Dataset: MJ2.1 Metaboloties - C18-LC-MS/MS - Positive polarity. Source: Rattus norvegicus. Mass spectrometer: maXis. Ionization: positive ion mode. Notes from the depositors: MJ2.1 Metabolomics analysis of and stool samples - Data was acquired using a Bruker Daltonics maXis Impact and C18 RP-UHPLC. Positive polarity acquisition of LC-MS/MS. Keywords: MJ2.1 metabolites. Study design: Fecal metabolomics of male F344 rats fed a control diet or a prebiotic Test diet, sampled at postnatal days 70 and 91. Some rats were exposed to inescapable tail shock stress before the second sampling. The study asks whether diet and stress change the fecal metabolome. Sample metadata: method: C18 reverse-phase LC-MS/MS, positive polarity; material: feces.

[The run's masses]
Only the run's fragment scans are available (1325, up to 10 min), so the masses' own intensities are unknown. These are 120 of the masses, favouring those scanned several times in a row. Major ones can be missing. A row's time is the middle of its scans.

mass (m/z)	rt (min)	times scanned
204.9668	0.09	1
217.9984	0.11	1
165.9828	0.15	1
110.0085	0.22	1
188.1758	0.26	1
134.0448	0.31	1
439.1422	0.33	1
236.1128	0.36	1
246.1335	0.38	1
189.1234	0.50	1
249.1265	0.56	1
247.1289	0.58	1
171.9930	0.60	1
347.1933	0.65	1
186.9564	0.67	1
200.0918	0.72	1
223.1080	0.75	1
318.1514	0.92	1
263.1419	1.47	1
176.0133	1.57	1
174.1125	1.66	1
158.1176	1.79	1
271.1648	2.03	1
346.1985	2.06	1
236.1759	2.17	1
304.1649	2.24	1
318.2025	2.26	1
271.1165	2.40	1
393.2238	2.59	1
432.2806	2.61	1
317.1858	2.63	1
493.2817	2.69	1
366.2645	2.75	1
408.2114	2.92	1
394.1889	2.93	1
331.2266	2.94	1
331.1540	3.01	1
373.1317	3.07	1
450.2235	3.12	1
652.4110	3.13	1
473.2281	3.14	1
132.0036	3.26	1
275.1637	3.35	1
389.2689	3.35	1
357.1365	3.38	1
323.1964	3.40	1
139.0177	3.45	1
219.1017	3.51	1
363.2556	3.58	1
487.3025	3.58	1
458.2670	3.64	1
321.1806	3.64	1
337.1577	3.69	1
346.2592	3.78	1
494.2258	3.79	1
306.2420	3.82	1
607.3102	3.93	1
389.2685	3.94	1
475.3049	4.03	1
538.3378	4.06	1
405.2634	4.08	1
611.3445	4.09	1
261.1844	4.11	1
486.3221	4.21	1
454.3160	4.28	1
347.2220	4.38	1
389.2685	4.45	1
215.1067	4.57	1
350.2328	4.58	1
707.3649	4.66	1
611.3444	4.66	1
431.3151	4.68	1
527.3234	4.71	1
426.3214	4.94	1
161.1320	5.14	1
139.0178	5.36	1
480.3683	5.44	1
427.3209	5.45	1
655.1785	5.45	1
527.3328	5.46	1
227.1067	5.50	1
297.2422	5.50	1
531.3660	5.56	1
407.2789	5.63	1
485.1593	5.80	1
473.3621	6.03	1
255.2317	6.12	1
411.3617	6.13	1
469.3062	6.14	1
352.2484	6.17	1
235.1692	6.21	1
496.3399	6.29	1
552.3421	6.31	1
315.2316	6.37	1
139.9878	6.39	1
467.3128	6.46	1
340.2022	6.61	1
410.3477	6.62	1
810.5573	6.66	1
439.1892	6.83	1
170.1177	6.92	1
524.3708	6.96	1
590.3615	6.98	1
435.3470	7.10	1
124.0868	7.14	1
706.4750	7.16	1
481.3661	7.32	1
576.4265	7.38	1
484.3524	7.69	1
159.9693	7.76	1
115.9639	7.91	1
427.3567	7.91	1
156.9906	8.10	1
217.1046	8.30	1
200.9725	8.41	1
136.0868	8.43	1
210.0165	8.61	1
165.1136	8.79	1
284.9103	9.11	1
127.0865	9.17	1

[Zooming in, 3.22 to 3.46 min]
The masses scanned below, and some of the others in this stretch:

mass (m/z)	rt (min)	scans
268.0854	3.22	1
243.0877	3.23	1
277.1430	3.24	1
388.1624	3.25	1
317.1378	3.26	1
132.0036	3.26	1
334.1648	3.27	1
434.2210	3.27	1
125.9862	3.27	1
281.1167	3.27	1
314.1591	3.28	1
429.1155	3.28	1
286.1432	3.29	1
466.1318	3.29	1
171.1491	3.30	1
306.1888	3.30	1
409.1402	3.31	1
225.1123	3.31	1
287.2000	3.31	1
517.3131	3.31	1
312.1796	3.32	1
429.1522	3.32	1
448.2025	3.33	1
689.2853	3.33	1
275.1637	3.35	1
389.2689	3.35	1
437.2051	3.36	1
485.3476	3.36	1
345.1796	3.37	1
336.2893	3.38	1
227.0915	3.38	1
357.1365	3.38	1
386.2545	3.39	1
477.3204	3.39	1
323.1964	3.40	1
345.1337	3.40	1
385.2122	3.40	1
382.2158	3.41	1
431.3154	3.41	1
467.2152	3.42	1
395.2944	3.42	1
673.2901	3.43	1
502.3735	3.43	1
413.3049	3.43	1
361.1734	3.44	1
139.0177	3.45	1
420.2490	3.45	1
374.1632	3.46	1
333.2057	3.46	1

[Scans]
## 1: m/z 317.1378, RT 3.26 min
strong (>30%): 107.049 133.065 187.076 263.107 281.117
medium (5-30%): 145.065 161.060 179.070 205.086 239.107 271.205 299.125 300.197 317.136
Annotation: Ion formula probably C18H21O5+. (p = 0.76).
Peak assignments:
  317.136: C18H21O5+ precursor
  281.117: C18H17O3+ loss of 2 H2O
  263.107: C18H15O2+ loss of 3 H2O
  239.107: C16H15O2+ loss of C2H6O3
  205.086: C12H13O3+
  187.076: C12H11O2+
  179.070: C10H11O3+
  161.060: C10H9O2+
  145.065: C10H9O+
  133.065: C9H9O+
  107.049: C7H7O+

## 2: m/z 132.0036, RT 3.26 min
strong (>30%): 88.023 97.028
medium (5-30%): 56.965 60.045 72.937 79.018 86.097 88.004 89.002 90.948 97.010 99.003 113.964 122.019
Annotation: No confident formula. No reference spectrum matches.

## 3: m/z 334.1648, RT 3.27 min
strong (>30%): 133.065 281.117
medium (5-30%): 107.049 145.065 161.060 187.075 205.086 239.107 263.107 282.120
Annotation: Likely formula C18H20O5 ([M+NH4]+, ion C18H24NO5+). (p = 0.98).
Peak assignments:
  281.117: C18H17O3+ loss of 2 H2O + NH3
  263.107: C18H15O2+
  239.107: C16H15O2+
  205.086: C12H13O3+
  187.075: C12H11O2+
  161.060: C10H9O2+
  145.065: C10H9O+
  133.065: C9H9O+
  107.049: C7H7O+

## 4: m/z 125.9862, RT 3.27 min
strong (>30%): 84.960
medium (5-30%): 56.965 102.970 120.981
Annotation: Probably not a sample metabolite as such: calcium adduct ion, CaC3H4NO2+. (p = 0.65)

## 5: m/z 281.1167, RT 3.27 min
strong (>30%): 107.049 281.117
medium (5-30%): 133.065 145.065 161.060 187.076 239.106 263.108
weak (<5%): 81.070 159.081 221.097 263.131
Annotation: Comes out with scan 3, and together they fit one molecule, C18H20O5, as [M+NH4]+ there and [M+H-2H2O]+ here. The ion is then C18H17O3+.
Peak assignments:
  281.117: C18H17O3+ precursor
  263.108: C18H15O2+ loss of H2O
  239.106: C16H15O2+ loss of C2H2O
  221.097: C16H13O+ loss of C2H4O2
  187.076: C12H11O2+ loss of C6H6O
  161.060: C10H9O2+
  159.081: C11H11O+
  145.065: C10H9O+
  133.065: C9H9O+
  107.049: C7H7O+

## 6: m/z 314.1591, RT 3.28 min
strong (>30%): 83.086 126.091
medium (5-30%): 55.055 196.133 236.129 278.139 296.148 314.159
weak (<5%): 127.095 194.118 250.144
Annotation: Composition C15H24NO6+; not identified further. (p = 0.97). Likely class: Carboxylic acids and derivatives.
Peak assignments:
  314.159: C15H24NO6+ precursor
  296.148: C15H22NO5+ loss of H2O
  278.139: C15H20NO4+ loss of 2 H2O
  250.144: C14H20NO3+ loss of CH2O2 + H2O
  236.129: C13H18NO3+ loss of C2H6O3
  196.133: C11H18NO2+
  126.091: C7H12NO+
  83.086: C6H11+
  55.055: C4H7+

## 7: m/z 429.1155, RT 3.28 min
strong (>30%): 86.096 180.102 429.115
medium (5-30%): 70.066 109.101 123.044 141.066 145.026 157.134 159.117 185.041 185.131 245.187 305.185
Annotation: Low-mass fragments fit 159.117 C12H15+, 157.134 C8H17N2O+, 109.101 C8H13+, 86.096 C5H12N+, 70.066 C4H8N+. Tentative formulas, best first: C18H17N6O7+ 0.13. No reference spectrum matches.

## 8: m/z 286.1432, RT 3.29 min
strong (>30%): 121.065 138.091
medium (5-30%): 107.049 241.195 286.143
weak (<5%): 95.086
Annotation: Likely 3-(4-hydroxyphenyl)-N-[2-(4-hydroxyphenyl)ethyl]propanamide, O=C(CCc1ccc(O)cc1)NCCc1ccc(O)cc1 (C17H19NO3, [M+H]+). (p = 0.71).
Peak assignments:
  286.143: C17H20NO3+ precursor
  138.091: C8H12NO+ from *NCCc1ccc(O)cc1
  121.065: C8H9O+ from *CCc1ccc(O)cc1
  107.049: C7H7O+ hydroxybenzyl
Chance of each structure for C17H19NO3 [M+H]+:
  3-(4-hydroxyphenyl)-N-[2-(4-hydroxyphenyl)ethyl]propanamide, O=C(CCc1ccc(O)cc1)NCCc1ccc(O)cc1: 0.71
  none of these: 0.29

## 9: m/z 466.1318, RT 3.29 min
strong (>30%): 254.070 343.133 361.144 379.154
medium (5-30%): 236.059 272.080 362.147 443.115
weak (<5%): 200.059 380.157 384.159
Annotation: Tentative formulas, best first: C17H28N3O8S2+ 0.13. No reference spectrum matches.

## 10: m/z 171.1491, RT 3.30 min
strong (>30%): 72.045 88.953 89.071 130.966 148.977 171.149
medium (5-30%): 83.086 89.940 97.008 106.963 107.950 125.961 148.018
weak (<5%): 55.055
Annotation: Ion formula probably C9H19N2O+. Some main peaks are unassigned, so the spectrum may be mixed.

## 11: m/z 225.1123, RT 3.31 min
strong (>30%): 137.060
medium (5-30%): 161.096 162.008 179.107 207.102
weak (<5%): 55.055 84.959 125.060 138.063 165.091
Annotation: Likely formula C12H16O4 ([M+H]+, ion C12H17O4+). (p = 0.99).
Peak assignments:
  207.102: C12H15O3+ loss of H2O
  179.107: C11H15O2+ loss of CH2O2
  165.091: C10H13O2+ loss of C2H4O2
  161.096: C11H13O+ loss of CH2O2 + H2O
  137.060: C8H9O2+ loss of C4H8O2

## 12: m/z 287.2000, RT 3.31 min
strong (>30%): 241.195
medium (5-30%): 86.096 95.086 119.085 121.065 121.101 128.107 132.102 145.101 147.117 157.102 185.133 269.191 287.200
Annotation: Composition C19H27O2+; not identified further. (p = 1.00).
Peak assignments:
  287.200: C19H27O2+ precursor
  269.191: C19H25O+ loss of H2O
  241.195: C18H25+ loss of CH2O2
  185.133: C14H17+
  157.102: C12H13+
  147.117: C11H15+
  145.101: C11H13+
  121.101: C9H13+
  121.065: C8H9O+
  119.085: C9H11+
  95.086: C7H11+

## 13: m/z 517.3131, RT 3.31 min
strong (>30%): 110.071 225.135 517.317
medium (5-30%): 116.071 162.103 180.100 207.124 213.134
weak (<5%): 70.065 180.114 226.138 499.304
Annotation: Ion formula probably C28H46NaO7+. Another ion of the same compound would help confirm this.

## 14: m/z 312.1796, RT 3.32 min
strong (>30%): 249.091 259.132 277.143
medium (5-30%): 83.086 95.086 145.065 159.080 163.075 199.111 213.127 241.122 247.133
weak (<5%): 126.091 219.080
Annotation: Ion formula probably C16H26NO5+. (p = 0.54).
Peak assignments:
  277.143: C16H21O4+ loss of H2O + NH3
  259.132: C16H19O3+ loss of 2 H2O + NH3
  247.133: C15H19O3+
  241.122: C16H17O2+
  213.127: C15H17O+
  199.111: C14H15O+
  163.075: C10H11O2+
  159.080: C11H11O+
  145.065: C10H9O+
  95.086: C7H11+
  83.086: C6H11+

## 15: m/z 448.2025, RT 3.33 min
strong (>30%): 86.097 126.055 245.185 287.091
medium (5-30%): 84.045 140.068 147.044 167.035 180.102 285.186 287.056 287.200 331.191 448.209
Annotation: Low-mass fragments fit 126.055 C6H8NO2+, 86.097 C5H12N+, 84.045 C4H6NO+. No confident formula. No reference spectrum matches.

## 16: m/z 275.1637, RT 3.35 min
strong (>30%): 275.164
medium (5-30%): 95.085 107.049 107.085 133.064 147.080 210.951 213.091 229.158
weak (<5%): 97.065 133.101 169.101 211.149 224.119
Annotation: Tentatively Podocarpic acid, CC1(C(=O)O)CCCC2(C)c3cc(O)ccc3CCC12 or a related isomer (C17H22O3, [M+H]+). (p = 0.50). Likely class: Prenol lipids.
Peak assignments:
  275.164: C17H23O3+ precursor
  229.158: C16H21O+ loss of CH2O2
  224.119: C16H16O+•
  213.091: C14H13O2+
  211.149: C16H19+ loss of CH2O2 + H2O
  169.101: C13H13+
  147.080: C10H11O+
  133.101: C10H13+
  133.064: C9H9O+
  107.085: C8H11+
  107.049: C7H7O+
  97.065: C6H9O+
  95.085: C7H11+
Chance of each structure for C17H22O3 [M+H]+:
  Podocarpic acid, CC1(C(=O)O)CCCC2(C)c3cc(O)ccc3CCC12: 0.35
  13-Hydroxy-8,11,13-podocarpatrien-18-oic acid, CC1(C(=O)O)CCCC2(C)c3ccc(O)cc3CCC12: 0.12
  CC12CCCC3(OC1=O)C2CC=C1CC(=O)CCC13C: 0.07
  CC12CCC(=O)C=C1CCC1C2=CCCC1(C)C(=O)O: 0.04
  none of these: 0.42

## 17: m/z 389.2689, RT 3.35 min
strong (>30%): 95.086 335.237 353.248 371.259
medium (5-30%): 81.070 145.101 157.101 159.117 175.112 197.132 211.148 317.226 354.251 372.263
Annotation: Composition C24H37O4+; not identified further. (p = 1.00).
Peak assignments:
  371.259: C24H35O3+ loss of H2O
  353.248: C24H33O2+ loss of 2 H2O
  335.237: C24H31O+ loss of 3 H2O
  317.226: C24H29+
  211.148: C16H19+
  197.132: C15H17+
  175.112: C12H15O+
  159.117: C12H15+
  157.101: C12H13+
  145.101: C11H13+
  95.086: C7H11+
  81.070: C6H9+

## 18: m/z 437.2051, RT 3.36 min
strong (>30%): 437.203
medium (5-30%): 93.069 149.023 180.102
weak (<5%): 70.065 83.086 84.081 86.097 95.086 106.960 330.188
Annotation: Likely formula C23H30N2O5 ([M+Na]+, ion C23H30N2NaO5+). (p = 0.88). Likely class: Phenols. Another ion of the same compound would help confirm this.
Peak assignments:
  437.203: C23H30N2NaO5+ precursor
  180.102: C10H14NO2+
  149.023: C8H5O3+
  95.086: C7H11+
  93.069: C7H9+
  86.097: C5H12N+
  84.081: C5H10N+
  83.086: C6H11+
  70.065: C4H8N+

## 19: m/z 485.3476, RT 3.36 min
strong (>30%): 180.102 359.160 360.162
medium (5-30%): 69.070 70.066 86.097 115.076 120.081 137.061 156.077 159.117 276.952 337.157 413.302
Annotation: Low-mass fragments fit 159.117 C12H15+, 156.077 C6H10N3O2+, 120.081 C8H10N+, 115.076 C6H11O2+, 86.097 C5H12N+, 70.066 C4H8N+, 69.070 C5H9+. No confident formula. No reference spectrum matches.

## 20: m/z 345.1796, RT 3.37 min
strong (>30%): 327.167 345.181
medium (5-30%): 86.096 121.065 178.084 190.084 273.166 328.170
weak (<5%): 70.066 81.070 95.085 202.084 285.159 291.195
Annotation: Low-mass fragments fit 121.065 C8H9O+, 95.085 C7H11+, 86.096 C5H12N+, 81.070 C6H9+, 70.066 C4H8N+. No confident formula. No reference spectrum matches.

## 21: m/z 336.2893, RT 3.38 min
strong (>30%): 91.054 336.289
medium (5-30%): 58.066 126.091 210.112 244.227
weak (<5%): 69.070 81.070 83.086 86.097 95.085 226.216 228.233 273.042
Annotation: Likely formula C21H38NO2 ([M]+, ion C21H38NO2+). (p = 0.91). Likely class: Benzene and substituted derivatives.
Peak assignments:
  336.289: C21H38NO2+ precursor
  244.227: C14H30NO2+ loss of C7H8
  228.233: C14H30NO+
  226.216: C14H28NO+
  126.091: C7H12NO+
  95.085: C7H11+
  91.054: C7H7+
  86.097: C5H12N+
  83.086: C6H11+
  81.070: C6H9+
  69.070: C5H9+
  58.066: C3H8N+
Chance of each structure for C21H38NO2 [M]+:
  C[N+](C)(CCCCCCCCCCC(O)CO)Cc1ccccc1 (in silico): 0.19
  none of these: 0.81

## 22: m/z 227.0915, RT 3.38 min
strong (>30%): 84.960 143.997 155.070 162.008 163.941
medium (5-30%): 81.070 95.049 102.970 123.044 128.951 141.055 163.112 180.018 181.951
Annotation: Ion formula probably C11H15O5+. This spectrum alone may not be enough to confirm it. Some main peaks are unassigned, so the spectrum may be mixed.

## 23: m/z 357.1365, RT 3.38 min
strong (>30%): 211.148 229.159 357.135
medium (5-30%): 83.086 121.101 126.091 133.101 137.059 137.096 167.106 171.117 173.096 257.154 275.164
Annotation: Likely formula C17H24O6S ([M+H]+, ion C17H25O6S+). (p = 0.71).
Peak assignments:
  357.135: C17H25O6S+ precursor
  275.164: C17H23O3+ loss of H2O3S
  257.154: C17H21O2+
  229.159: C16H21O+
  211.148: C16H19+
  173.096: C12H13O+
  171.117: C13H15+
  167.106: C10H15O2+
  137.096: C9H13O+
  137.059: C8H9O2+
  133.101: C10H13+
  121.101: C9H13+
  83.086: C6H11+

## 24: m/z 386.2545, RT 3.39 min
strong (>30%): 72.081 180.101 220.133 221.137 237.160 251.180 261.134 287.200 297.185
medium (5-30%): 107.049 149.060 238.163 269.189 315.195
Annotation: Ion formula probably C20H36NO6+. Another ion of the same compound would help confirm this. (p = 0.60).
Peak assignments:
  315.195: C20H27O3+
  297.185: C20H25O2+
  287.200: C19H27O2+
  269.189: C19H25O+
  261.134: C12H21O6+
  251.180: C19H23+
  180.101: C10H14NO2+
  149.060: C9H9O2+
  107.049: C7H7O+

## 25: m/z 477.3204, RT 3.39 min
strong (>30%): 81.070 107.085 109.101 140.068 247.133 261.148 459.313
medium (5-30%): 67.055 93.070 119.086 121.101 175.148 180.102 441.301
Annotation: Ion formula probably C28H45O6+. (p = 0.51).
Peak assignments:
  459.313: C28H43O5+ loss of H2O
  441.301: C28H41O4+ loss of 2 H2O
  261.148: C16H21O3+
  247.133: C15H19O3+
  175.148: C13H19+
  121.101: C9H13+
  119.086: C9H11+
  109.101: C8H13+
  107.085: C8H11+
  93.070: C7H9+
  81.070: C6H9+
  67.055: C5H7+

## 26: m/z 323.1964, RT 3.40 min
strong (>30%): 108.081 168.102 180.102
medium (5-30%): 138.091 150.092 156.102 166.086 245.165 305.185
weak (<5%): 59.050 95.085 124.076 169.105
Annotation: Ion formula probably C17H27N2O4+. (p = 0.64).
Peak assignments:
  305.185: C17H25N2O3+ loss of H2O
  245.165: C15H21N2O+ loss of C2H6O3
  180.102: C10H14NO2+
  168.102: C9H14NO2+
  166.086: C9H12NO2+
  156.102: C8H14NO2+
  150.092: C9H12NO+
  138.091: C8H12NO+
  124.076: C7H10NO+
  108.081: C7H10N+
  95.085: C7H11+

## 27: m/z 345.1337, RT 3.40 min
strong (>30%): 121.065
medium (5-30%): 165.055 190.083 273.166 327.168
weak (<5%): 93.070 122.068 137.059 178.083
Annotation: Composition C19H21O6+; not identified further. (p = 1.00).
Peak assignments:
  165.055: C9H9O3+
  137.059: C8H9O2+
  121.065: C8H9O+
  93.070: C7H9+

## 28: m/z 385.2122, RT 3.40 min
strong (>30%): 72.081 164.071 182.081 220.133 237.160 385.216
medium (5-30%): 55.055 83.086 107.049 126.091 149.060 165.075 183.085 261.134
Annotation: Ion formula probably C22H29N2O4+. (p = 0.65).
Peak assignments:
  385.216: C22H29N2O4+ precursor
  237.160: C13H21N2O2+
  220.133: C13H18NO2+
  182.081: C9H12NO3+
  164.071: C9H10NO2+
  149.060: C9H9O2+
  126.091: C7H12NO+
  107.049: C7H7O+
  83.086: C6H11+
  72.081: C4H10N+
  55.055: C4H7+

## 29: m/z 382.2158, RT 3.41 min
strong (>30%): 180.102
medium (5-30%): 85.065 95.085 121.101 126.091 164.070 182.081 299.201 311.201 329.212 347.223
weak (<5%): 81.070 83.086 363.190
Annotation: Low-mass fragments fit 126.091 C7H12NO+, 121.101 C9H13+, 95.085 C7H11+, 85.065 C5H9O+. Tentative formulas, best first: C20H33NO4P+ 0.09. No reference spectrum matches.

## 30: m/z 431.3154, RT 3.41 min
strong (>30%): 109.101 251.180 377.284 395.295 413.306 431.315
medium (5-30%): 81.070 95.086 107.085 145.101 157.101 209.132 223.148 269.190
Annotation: Level 3: related to the [M+H-H2O]+ ion of Latimerol, CC(CCCC(CO)CO)C1CCC2C3C(O)CC4CC(O)CCC4(C)C3CC(O)C12C, with -H4 (-4.0313 Da). (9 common, 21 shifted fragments) Ion formula C27H43O4+. Treat the relationship as a lead only.
Peak assignments:
  431.315: C27H43O4+ precursor
  413.306: C27H41O3+ loss of H2O
  395.295: C27H39O2+ loss of 2 H2O
  377.284: C27H37O+ loss of 3 H2O
  269.190: C19H25O+
  223.148: C17H19+
  209.132: C16H17+
  157.101: C12H13+
  145.101: C11H13+
  109.101: C8H13+
  107.085: C8H11+
  95.086: C7H11+

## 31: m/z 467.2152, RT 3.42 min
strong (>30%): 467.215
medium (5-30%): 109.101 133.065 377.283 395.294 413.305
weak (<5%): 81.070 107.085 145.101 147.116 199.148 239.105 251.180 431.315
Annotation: Low-mass fragments fit 145.101 C11H13+, 109.101 C8H13+, 107.085 C8H11+, 81.070 C6H9+. No confident formula. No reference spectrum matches.

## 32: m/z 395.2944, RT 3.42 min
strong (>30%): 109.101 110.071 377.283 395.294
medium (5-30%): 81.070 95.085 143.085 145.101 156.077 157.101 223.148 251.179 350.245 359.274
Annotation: Composition C27H39O2+; not identified further. (p = 0.99). Likely class: Steroids and steroid derivatives.
Peak assignments:
  395.294: C27H39O2+ precursor
  377.283: C27H37O+ loss of H2O
  359.274: C27H35+ loss of 2 H2O
  251.179: C19H23+
  223.148: C17H19+
  157.101: C12H13+
  145.101: C11H13+
  143.085: C11H11+
  109.101: C8H13+
  95.085: C7H11+
  81.070: C6H9+

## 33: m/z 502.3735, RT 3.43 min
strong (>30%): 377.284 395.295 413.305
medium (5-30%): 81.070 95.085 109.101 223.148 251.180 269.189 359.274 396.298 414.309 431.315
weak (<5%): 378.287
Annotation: Likely formula C27H48O7 ([M+NH4]+, ion C27H52NO7+). Some main peaks are unassigned, so the spectrum may be mixed.

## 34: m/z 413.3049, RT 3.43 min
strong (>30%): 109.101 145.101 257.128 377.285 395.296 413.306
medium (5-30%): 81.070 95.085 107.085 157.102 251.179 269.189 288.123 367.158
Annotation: Likely formula C27H44O5 ([M+H-2H2O]+, ion C27H41O3+). (p = 0.72). Likely class: Steroids and steroid derivatives.
Peak assignments:
  413.306: C27H41O3+ precursor
  395.296: C27H39O2+ loss of H2O
  377.285: C27H37O+ loss of 2 H2O
  269.189: C19H25O+
  251.179: C19H23+
  157.102: C12H13+
  145.101: C11H13+
  109.101: C8H13+
  107.085: C8H11+
  95.085: C7H11+
  81.070: C6H9+

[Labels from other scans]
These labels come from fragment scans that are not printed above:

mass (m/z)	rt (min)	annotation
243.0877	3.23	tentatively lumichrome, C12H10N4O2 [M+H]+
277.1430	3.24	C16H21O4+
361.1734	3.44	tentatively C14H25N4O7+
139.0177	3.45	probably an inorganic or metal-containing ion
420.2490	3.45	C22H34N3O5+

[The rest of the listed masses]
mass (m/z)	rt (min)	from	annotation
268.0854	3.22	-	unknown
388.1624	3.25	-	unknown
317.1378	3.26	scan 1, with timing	probably [M+H]+ of the molecule that gives 334.1648 (C18H20O5)
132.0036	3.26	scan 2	unknown
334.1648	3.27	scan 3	probably C18H20O5 [M+NH4]+
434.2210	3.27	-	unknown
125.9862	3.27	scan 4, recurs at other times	probably a calcium adduct ion (perhaps background, or a peak's tail)
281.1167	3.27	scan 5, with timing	probably [M+H-2H2O]+ of the molecule that gives 334.1648 (C18H20O5)
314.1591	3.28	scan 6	C15H24NO6+
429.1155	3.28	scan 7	unknown
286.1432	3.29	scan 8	likely 3-(4-hydroxyphenyl)-N-[2-(4-hydroxyphenyl)ethyl]propanamide, C17H19NO3 [M+H]+
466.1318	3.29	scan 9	unknown
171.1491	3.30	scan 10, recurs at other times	tentatively C9H19N2O+ (the spectrum may be mixed) (perhaps background, or a peak's tail)
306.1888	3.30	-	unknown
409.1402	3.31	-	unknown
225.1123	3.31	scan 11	probably C12H16O4 [M+H]+
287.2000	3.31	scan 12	C19H27O2+
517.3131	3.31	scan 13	tentatively C28H46NaO7+
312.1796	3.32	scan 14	tentatively C16H26NO5+
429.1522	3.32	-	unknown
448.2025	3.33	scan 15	unknown
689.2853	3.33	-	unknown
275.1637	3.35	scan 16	tentatively Podocarpic acid or an isomer, C17H22O3 [M+H]+
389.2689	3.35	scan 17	C24H37O4+
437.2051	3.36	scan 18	probably C23H30N2O5 [M+Na]+
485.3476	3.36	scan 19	unknown
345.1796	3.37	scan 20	unknown
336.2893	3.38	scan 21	probably C21H38NO2 [M]+
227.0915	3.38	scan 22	tentatively C11H15O5+ (the spectrum may be mixed)
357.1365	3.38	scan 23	probably C17H24O6S [M+H]+
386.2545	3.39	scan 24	tentatively C20H36NO6+
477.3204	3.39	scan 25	tentatively C28H45O6+
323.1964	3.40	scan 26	tentatively C17H27N2O4+
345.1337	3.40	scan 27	C19H21O6+
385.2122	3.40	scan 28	tentatively C22H29N2O4+
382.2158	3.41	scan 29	unknown
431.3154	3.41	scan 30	C27H43O4+
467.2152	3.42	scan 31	unknown
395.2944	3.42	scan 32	C27H39O2+
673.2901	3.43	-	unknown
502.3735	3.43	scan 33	probably C27H48O7 [M+NH4]+ (the spectrum may be mixed)
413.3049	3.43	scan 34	probably C27H44O5 [M+H-2H2O]+
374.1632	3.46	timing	probably [M+NH4]+ of the molecule that gives 357.1365 (C17H24O6S)
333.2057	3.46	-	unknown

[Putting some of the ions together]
- At 3.27 min, 3 masses probably come from one molecule, C18H20O5: 334.1648 [M+NH4]+, 317.1378 [M+H]+ and 281.1167 [M+H-2H2O]+.
- At 3.38 min, 2 masses probably come from one molecule, C17H24O6S: 357.1365 [M+H]+ and 374.1632 [M+NH4]+.